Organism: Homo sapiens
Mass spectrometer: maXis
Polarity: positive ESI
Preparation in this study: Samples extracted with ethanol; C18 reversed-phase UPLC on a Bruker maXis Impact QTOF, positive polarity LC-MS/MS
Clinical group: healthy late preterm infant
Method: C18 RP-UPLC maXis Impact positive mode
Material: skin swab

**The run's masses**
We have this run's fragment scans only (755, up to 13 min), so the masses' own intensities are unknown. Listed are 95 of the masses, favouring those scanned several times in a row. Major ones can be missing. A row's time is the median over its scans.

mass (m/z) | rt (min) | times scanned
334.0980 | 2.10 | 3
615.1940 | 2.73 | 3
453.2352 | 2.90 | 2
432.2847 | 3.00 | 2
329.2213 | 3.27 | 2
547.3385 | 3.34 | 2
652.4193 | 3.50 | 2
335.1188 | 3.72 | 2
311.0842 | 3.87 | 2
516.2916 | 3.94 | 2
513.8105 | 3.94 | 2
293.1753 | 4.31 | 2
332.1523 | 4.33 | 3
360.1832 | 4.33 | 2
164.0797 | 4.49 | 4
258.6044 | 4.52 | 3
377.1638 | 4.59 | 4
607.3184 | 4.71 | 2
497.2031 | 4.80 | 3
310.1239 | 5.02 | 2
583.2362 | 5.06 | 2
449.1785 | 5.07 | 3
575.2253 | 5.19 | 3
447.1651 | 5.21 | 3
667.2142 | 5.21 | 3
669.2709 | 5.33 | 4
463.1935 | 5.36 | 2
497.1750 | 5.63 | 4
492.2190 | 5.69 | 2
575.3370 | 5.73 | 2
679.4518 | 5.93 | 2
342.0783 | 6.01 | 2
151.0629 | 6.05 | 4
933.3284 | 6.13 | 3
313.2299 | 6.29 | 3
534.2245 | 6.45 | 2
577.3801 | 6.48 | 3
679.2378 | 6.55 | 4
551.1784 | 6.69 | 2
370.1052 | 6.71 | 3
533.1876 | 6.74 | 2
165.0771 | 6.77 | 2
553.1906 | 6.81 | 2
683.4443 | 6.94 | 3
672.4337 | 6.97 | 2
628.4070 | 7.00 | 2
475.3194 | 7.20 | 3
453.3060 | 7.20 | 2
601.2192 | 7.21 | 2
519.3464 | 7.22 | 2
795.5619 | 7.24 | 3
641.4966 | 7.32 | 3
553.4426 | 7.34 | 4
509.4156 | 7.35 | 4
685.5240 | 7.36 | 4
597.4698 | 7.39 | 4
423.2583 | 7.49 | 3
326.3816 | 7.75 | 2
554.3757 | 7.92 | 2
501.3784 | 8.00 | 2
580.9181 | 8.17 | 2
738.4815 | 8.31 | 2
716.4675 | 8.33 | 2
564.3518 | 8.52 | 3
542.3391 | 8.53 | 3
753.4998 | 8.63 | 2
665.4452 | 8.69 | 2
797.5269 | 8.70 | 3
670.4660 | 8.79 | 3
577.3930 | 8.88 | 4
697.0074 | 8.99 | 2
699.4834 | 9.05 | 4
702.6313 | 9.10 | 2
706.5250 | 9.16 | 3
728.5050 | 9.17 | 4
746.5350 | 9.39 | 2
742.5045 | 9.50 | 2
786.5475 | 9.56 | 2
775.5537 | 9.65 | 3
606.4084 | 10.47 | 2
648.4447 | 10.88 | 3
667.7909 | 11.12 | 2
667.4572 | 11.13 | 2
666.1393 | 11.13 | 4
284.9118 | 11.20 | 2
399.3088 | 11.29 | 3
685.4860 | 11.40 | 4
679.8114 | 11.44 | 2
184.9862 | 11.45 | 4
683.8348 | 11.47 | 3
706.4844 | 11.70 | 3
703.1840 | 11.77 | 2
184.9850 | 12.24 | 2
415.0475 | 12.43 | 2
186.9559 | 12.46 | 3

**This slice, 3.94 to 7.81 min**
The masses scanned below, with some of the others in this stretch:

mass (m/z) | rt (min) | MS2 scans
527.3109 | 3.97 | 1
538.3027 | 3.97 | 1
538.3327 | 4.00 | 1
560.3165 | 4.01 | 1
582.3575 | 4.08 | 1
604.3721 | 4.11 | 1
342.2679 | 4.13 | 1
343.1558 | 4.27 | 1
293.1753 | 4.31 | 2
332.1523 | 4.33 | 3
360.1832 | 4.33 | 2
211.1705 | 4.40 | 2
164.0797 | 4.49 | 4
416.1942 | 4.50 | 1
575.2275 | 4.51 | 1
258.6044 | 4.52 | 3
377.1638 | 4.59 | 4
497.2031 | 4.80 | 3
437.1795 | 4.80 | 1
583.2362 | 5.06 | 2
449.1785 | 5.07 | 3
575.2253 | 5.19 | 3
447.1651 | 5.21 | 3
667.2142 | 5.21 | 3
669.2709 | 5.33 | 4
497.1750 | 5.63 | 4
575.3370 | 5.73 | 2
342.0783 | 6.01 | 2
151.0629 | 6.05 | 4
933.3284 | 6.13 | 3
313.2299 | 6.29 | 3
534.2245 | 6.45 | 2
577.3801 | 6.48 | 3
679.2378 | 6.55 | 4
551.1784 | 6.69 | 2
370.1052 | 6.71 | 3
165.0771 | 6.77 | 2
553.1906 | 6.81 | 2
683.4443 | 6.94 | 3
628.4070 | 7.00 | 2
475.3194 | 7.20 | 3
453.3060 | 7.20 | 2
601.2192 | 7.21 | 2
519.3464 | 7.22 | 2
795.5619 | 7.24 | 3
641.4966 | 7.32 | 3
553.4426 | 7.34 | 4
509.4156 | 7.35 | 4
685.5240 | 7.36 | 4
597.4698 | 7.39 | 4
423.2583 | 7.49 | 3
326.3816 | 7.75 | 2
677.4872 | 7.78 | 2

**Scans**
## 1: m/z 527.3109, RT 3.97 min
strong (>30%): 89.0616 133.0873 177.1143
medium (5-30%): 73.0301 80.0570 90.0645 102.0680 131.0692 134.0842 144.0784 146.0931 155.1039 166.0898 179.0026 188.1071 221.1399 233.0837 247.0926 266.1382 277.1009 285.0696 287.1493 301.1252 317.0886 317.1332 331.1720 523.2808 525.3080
Best ion formula, uncertain: C24H47O12+. Confidence 0.54.
Peak assignments:
  287.1493 = C14H23O6+
  233.0837 = C13H13O4+
  221.1399 = C10H21O5+
  177.1143 = C8H17O4+
  133.0873 = C6H13O3+
  131.0692 = C6H11O3+
  89.0616 = C4H9O2+
  73.0301 = C3H5O2+

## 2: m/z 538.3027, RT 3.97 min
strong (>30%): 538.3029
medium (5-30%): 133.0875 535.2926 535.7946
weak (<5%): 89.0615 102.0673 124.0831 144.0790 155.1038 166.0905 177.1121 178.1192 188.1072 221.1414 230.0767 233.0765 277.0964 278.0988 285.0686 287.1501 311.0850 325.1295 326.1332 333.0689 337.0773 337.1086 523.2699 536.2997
Best ion formula, uncertain: C26H45NNaO9+. This ion alone may not settle the call.

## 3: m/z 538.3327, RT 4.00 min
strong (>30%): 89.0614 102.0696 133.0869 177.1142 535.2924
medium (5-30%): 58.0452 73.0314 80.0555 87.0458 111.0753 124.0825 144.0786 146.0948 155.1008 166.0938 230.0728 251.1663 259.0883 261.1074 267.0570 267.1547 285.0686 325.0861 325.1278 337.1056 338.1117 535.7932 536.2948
Small ions: 89.0614 C4H9O2+, 87.0458 C4H7O2+. No formula scored well. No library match.

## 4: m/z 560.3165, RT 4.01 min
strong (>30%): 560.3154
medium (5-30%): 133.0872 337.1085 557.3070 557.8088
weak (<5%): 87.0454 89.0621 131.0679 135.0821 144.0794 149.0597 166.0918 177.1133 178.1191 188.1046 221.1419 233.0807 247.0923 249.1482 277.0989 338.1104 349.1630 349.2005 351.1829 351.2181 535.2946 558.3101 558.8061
Best ion formula, uncertain: C26H46N3O10+. This ion alone may not settle the call. Confidence 0.53.
Peak assignments:
  351.2181 = C20H31O5+
  351.1829 = C19H27O6+
  349.1630 = C14H25N2O8+
  249.1482 = C15H21O3+
  247.0923 = C9H15N2O6+
  233.0807 = C13H13O4+
  177.1133 = C8H17O4+
  149.0597 = C9H9O2+
  144.0794 = C10H10N+
  135.0821 = C9H11O+
  133.0872 = C6H13O3+
  87.0454 = C4H7O2+

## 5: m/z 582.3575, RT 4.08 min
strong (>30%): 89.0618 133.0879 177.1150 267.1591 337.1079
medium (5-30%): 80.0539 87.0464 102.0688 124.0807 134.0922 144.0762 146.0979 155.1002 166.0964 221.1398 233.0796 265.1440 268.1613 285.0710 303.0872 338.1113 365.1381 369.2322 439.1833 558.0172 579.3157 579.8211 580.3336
Best ion formula, uncertain: C38H48NO4+. This ion alone may not settle the call. Confidence 0.68.
Peak assignments:
  267.1591 = C15H23O4+
  265.1440 = C15H21O4+
  233.0796 = C13H13O4+
  146.0979 = C10H12N+

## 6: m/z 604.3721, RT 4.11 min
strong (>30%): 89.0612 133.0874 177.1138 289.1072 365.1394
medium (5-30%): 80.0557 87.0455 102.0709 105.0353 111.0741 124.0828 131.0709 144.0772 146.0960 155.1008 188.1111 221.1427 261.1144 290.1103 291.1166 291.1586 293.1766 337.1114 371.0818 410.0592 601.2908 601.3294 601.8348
Small ions: 89.0612 C4H9O2+, 87.0455 C4H7O2+. No formula scored well. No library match.

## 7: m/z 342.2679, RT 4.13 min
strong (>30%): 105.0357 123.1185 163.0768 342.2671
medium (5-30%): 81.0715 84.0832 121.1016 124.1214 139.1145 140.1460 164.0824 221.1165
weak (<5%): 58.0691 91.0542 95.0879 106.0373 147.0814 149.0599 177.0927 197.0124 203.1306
Composition C19H36NO4+; not identified further. This scan alone may not settle the call. Confidence 0.91.
Peak assignments:
  342.2671 = C19H36NO4+ (precursor)
  203.1306 = C10H19O4+
  177.0927 = C11H13O2+
  163.0768 = C10H11O2+
  149.0599 = C9H9O2+
  147.0814 = C10H11O+
  123.1185 = C9H15+
  121.1016 = C9H13+
  91.0542 = C7H7+
  81.0715 = C6H9+

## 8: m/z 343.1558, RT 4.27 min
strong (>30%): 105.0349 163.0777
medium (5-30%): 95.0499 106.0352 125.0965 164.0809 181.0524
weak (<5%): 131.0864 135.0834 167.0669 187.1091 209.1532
Composition C20H23O5+; not identified further. This scan alone may not settle the call. Some main peaks are unassigned, so the spectrum may be mixed.

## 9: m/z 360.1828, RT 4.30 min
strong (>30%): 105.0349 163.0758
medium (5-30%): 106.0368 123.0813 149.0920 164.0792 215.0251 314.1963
Tentatively Di(propylene glycol) dibenzoate, CC(COCC(C)OC(=O)c1ccccc1)OC(=O)c1ccccc1 (C20H22O5, [M+NH4]+). Confidence 0.62.
Structure candidates for C20H22O5 [M+NH4]+, most likely first:
  Di(propylene glycol) dibenzoate, CC(COCC(C)OC(=O)c1ccccc1)OC(=O)c1ccccc1 (0.62)
  2-(2-benzoyloxypropoxy)propyl benzoate, CC(COC(=O)c1ccccc1)OCC(C)OC(=O)c1ccccc1 (0.14)
  2-(1-benzoyloxypropan-2-yloxy)propyl benzoate, CC(COC(=O)c1ccccc1)OC(C)COC(=O)c1ccccc1 (0.06)
  3-(3-benzoyloxypropoxy)propyl benzoate, O=C(OCCCOCCCOC(=O)c1ccccc1)c1ccccc1 (0.04)
  something else (0.14)
Peak assignments:
  163.0758 = C10H11O2+
  123.0813 = C8H11O+
  105.0349 = C7H5O+

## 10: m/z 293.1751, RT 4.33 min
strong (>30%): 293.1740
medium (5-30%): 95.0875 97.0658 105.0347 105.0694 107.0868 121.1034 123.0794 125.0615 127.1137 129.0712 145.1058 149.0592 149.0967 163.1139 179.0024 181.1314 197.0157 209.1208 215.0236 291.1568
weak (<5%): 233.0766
Ion C17H25O4+, likely [M+H]+ of C17H24O4; structure open. Confidence 0.72.
Peak assignments:
  293.1740 = C17H25O4+ (precursor)
  163.1139 = C11H15O+
  149.0967 = C10H13O+
  149.0592 = C9H9O2+
  129.0712 = C10H9+
  127.1137 = C8H15O+
  125.0615 = C7H9O2+
  123.0794 = C8H11O+
  107.0868 = C8H11+
  105.0694 = C8H9+
  105.0347 = C7H5O+
  97.0658 = C6H9O+
  95.0875 = C7H11+

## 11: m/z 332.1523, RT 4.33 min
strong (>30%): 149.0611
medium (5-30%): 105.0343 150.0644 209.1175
Likely Diethylene glycol dibenzoate, O=C(OCCOCCOC(=O)c1ccccc1)c1ccccc1 (C18H18O5, [M+NH4]+). Confidence 0.85. Likely class: Benzene and substituted derivatives. This scan alone may not settle the call.
Structure candidates for C18H18O5 [M+NH4]+, most likely first:
  Diethylene glycol dibenzoate, O=C(OCCOCCOC(=O)c1ccccc1)c1ccccc1 (0.85)
  something else (0.15)
Peak assignments:
  209.1175 = C12H17O3+
  149.0611 = C9H9O2+ (*CCOC(=O)c1ccccc1)
  105.0343 = C7H5O+ benzoyl

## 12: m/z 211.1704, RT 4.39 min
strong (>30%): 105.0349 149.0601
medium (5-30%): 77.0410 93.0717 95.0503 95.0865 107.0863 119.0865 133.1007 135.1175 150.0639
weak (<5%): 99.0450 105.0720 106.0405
Composition C13H23O2+; not identified further.

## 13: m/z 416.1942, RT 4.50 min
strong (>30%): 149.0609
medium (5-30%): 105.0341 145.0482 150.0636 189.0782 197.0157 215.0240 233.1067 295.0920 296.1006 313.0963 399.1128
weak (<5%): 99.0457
Best ion formula, uncertain: C19H30NO9+. Confidence 0.73.
Peak assignments:
  296.1006 = C10H18NO9+
  149.0609 = C9H9O2+
  145.0482 = C6H9O4+
  105.0341 = C7H5O+
  99.0457 = C5H7O2+

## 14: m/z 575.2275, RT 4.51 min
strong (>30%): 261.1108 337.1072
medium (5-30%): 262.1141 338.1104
Best ion formula, uncertain: C31H36NaO9+. Confidence 0.60.

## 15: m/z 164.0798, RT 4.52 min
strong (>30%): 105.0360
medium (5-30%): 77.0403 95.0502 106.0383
Best ion formula, uncertain: C10H11O2+. What was isolated is the M+1 isotope of that ion.

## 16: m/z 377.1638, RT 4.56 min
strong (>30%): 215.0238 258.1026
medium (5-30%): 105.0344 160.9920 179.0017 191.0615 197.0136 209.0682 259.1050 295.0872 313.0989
Ranked ion formulas (unconfirmed): C18H25N4O3S+ 0.16. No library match.

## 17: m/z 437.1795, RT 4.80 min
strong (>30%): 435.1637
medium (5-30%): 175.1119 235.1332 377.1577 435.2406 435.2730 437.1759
Ion C20H30NaO9+, likely [M+Na]+ of C20H30O9; structure open.

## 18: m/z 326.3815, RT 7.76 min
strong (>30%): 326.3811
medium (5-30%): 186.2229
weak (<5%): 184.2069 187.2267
[M]+ of C22H48N; probably Didecyl-dimethylammonium, CCCCCCCCCC[N+](C)(C)CCCCCCCCCC or a near isomer. This scan alone may not settle the call. Confidence 0.71.
Peak assignments:
  326.3811 = C22H48N+ (precursor)
  186.2229 = C12H28N+
  184.2069 = C12H26N+

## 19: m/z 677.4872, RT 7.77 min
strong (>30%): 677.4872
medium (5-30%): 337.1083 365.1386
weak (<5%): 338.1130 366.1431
Best ion formula, uncertain: C34H70NaO11+. This ion alone may not settle the call.

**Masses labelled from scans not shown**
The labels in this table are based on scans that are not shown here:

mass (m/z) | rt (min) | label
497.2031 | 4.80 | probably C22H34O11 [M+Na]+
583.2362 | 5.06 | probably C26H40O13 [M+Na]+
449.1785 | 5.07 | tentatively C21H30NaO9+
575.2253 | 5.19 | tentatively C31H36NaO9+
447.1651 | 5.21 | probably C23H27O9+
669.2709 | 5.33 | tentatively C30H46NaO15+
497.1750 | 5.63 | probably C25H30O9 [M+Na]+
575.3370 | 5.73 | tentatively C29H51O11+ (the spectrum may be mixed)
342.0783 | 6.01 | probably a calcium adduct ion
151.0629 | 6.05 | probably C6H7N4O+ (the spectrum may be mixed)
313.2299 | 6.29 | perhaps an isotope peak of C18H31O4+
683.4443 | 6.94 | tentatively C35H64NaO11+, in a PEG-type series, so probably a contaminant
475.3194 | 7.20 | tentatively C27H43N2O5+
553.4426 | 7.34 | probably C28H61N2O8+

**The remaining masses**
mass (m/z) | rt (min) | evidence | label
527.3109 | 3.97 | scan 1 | tentatively C24H47O12+, in a PEG-type series, so probably a contaminant
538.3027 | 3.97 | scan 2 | tentatively C26H45NNaO9+, in a PEG-type series, so probably a contaminant
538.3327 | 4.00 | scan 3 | no label
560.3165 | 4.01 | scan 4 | tentatively C26H46N3O10+
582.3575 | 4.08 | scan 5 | tentatively C38H48NO4+
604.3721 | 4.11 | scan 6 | no label
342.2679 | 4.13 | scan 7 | probably C19H36NO4+
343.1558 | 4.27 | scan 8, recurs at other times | probably C20H23O5+ (the spectrum may be mixed) (perhaps background, or a peak's tail)
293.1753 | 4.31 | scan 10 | probably C17H24O4 [M+H]+
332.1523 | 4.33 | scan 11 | likely Diethylene glycol dibenzoate, C18H18O5 [M+NH4]+, usually a lab contaminant
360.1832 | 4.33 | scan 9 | tentatively Di(propylene glycol) dibenzoate, C20H22O5 [M+NH4]+, usually a lab contaminant
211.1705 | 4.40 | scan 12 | probably C13H23O2+
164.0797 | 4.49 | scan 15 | perhaps an isotope peak of C10H11O2+
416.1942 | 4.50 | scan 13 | tentatively C19H30NO9+
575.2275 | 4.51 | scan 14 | tentatively C31H36NaO9+
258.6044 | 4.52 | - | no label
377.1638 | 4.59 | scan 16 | no label
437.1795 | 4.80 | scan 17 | probably C20H30O9 [M+Na]+
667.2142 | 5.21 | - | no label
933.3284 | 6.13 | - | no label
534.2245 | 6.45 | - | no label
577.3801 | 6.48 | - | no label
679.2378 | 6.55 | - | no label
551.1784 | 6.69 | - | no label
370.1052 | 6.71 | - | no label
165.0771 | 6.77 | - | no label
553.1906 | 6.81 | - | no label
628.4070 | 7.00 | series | likely a PEG-type polymer or detergent, one of a series with steps of C2H4O
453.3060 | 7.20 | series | likely a PEG-type polymer or detergent, one of a series with steps of C2H4O
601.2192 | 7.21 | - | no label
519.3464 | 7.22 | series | likely a PEG-type polymer or detergent, one of a series with steps of C2H4O
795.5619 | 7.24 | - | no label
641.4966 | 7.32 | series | likely a PEG-type polymer or detergent, one of a series with steps of C2H4O
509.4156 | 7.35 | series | likely a PEG-type polymer or detergent, one of a series with steps of C2H4O
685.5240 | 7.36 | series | likely a PEG-type polymer or detergent, one of a series with steps of C2H4O
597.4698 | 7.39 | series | likely a PEG-type polymer or detergent, one of a series with steps of C2H4O
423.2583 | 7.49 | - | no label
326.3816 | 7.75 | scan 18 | likely Didecyl-dimethylammonium or an isomer, C22H48N [M]+, usually a lab contaminant
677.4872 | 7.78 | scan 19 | tentatively C34H70NaO11+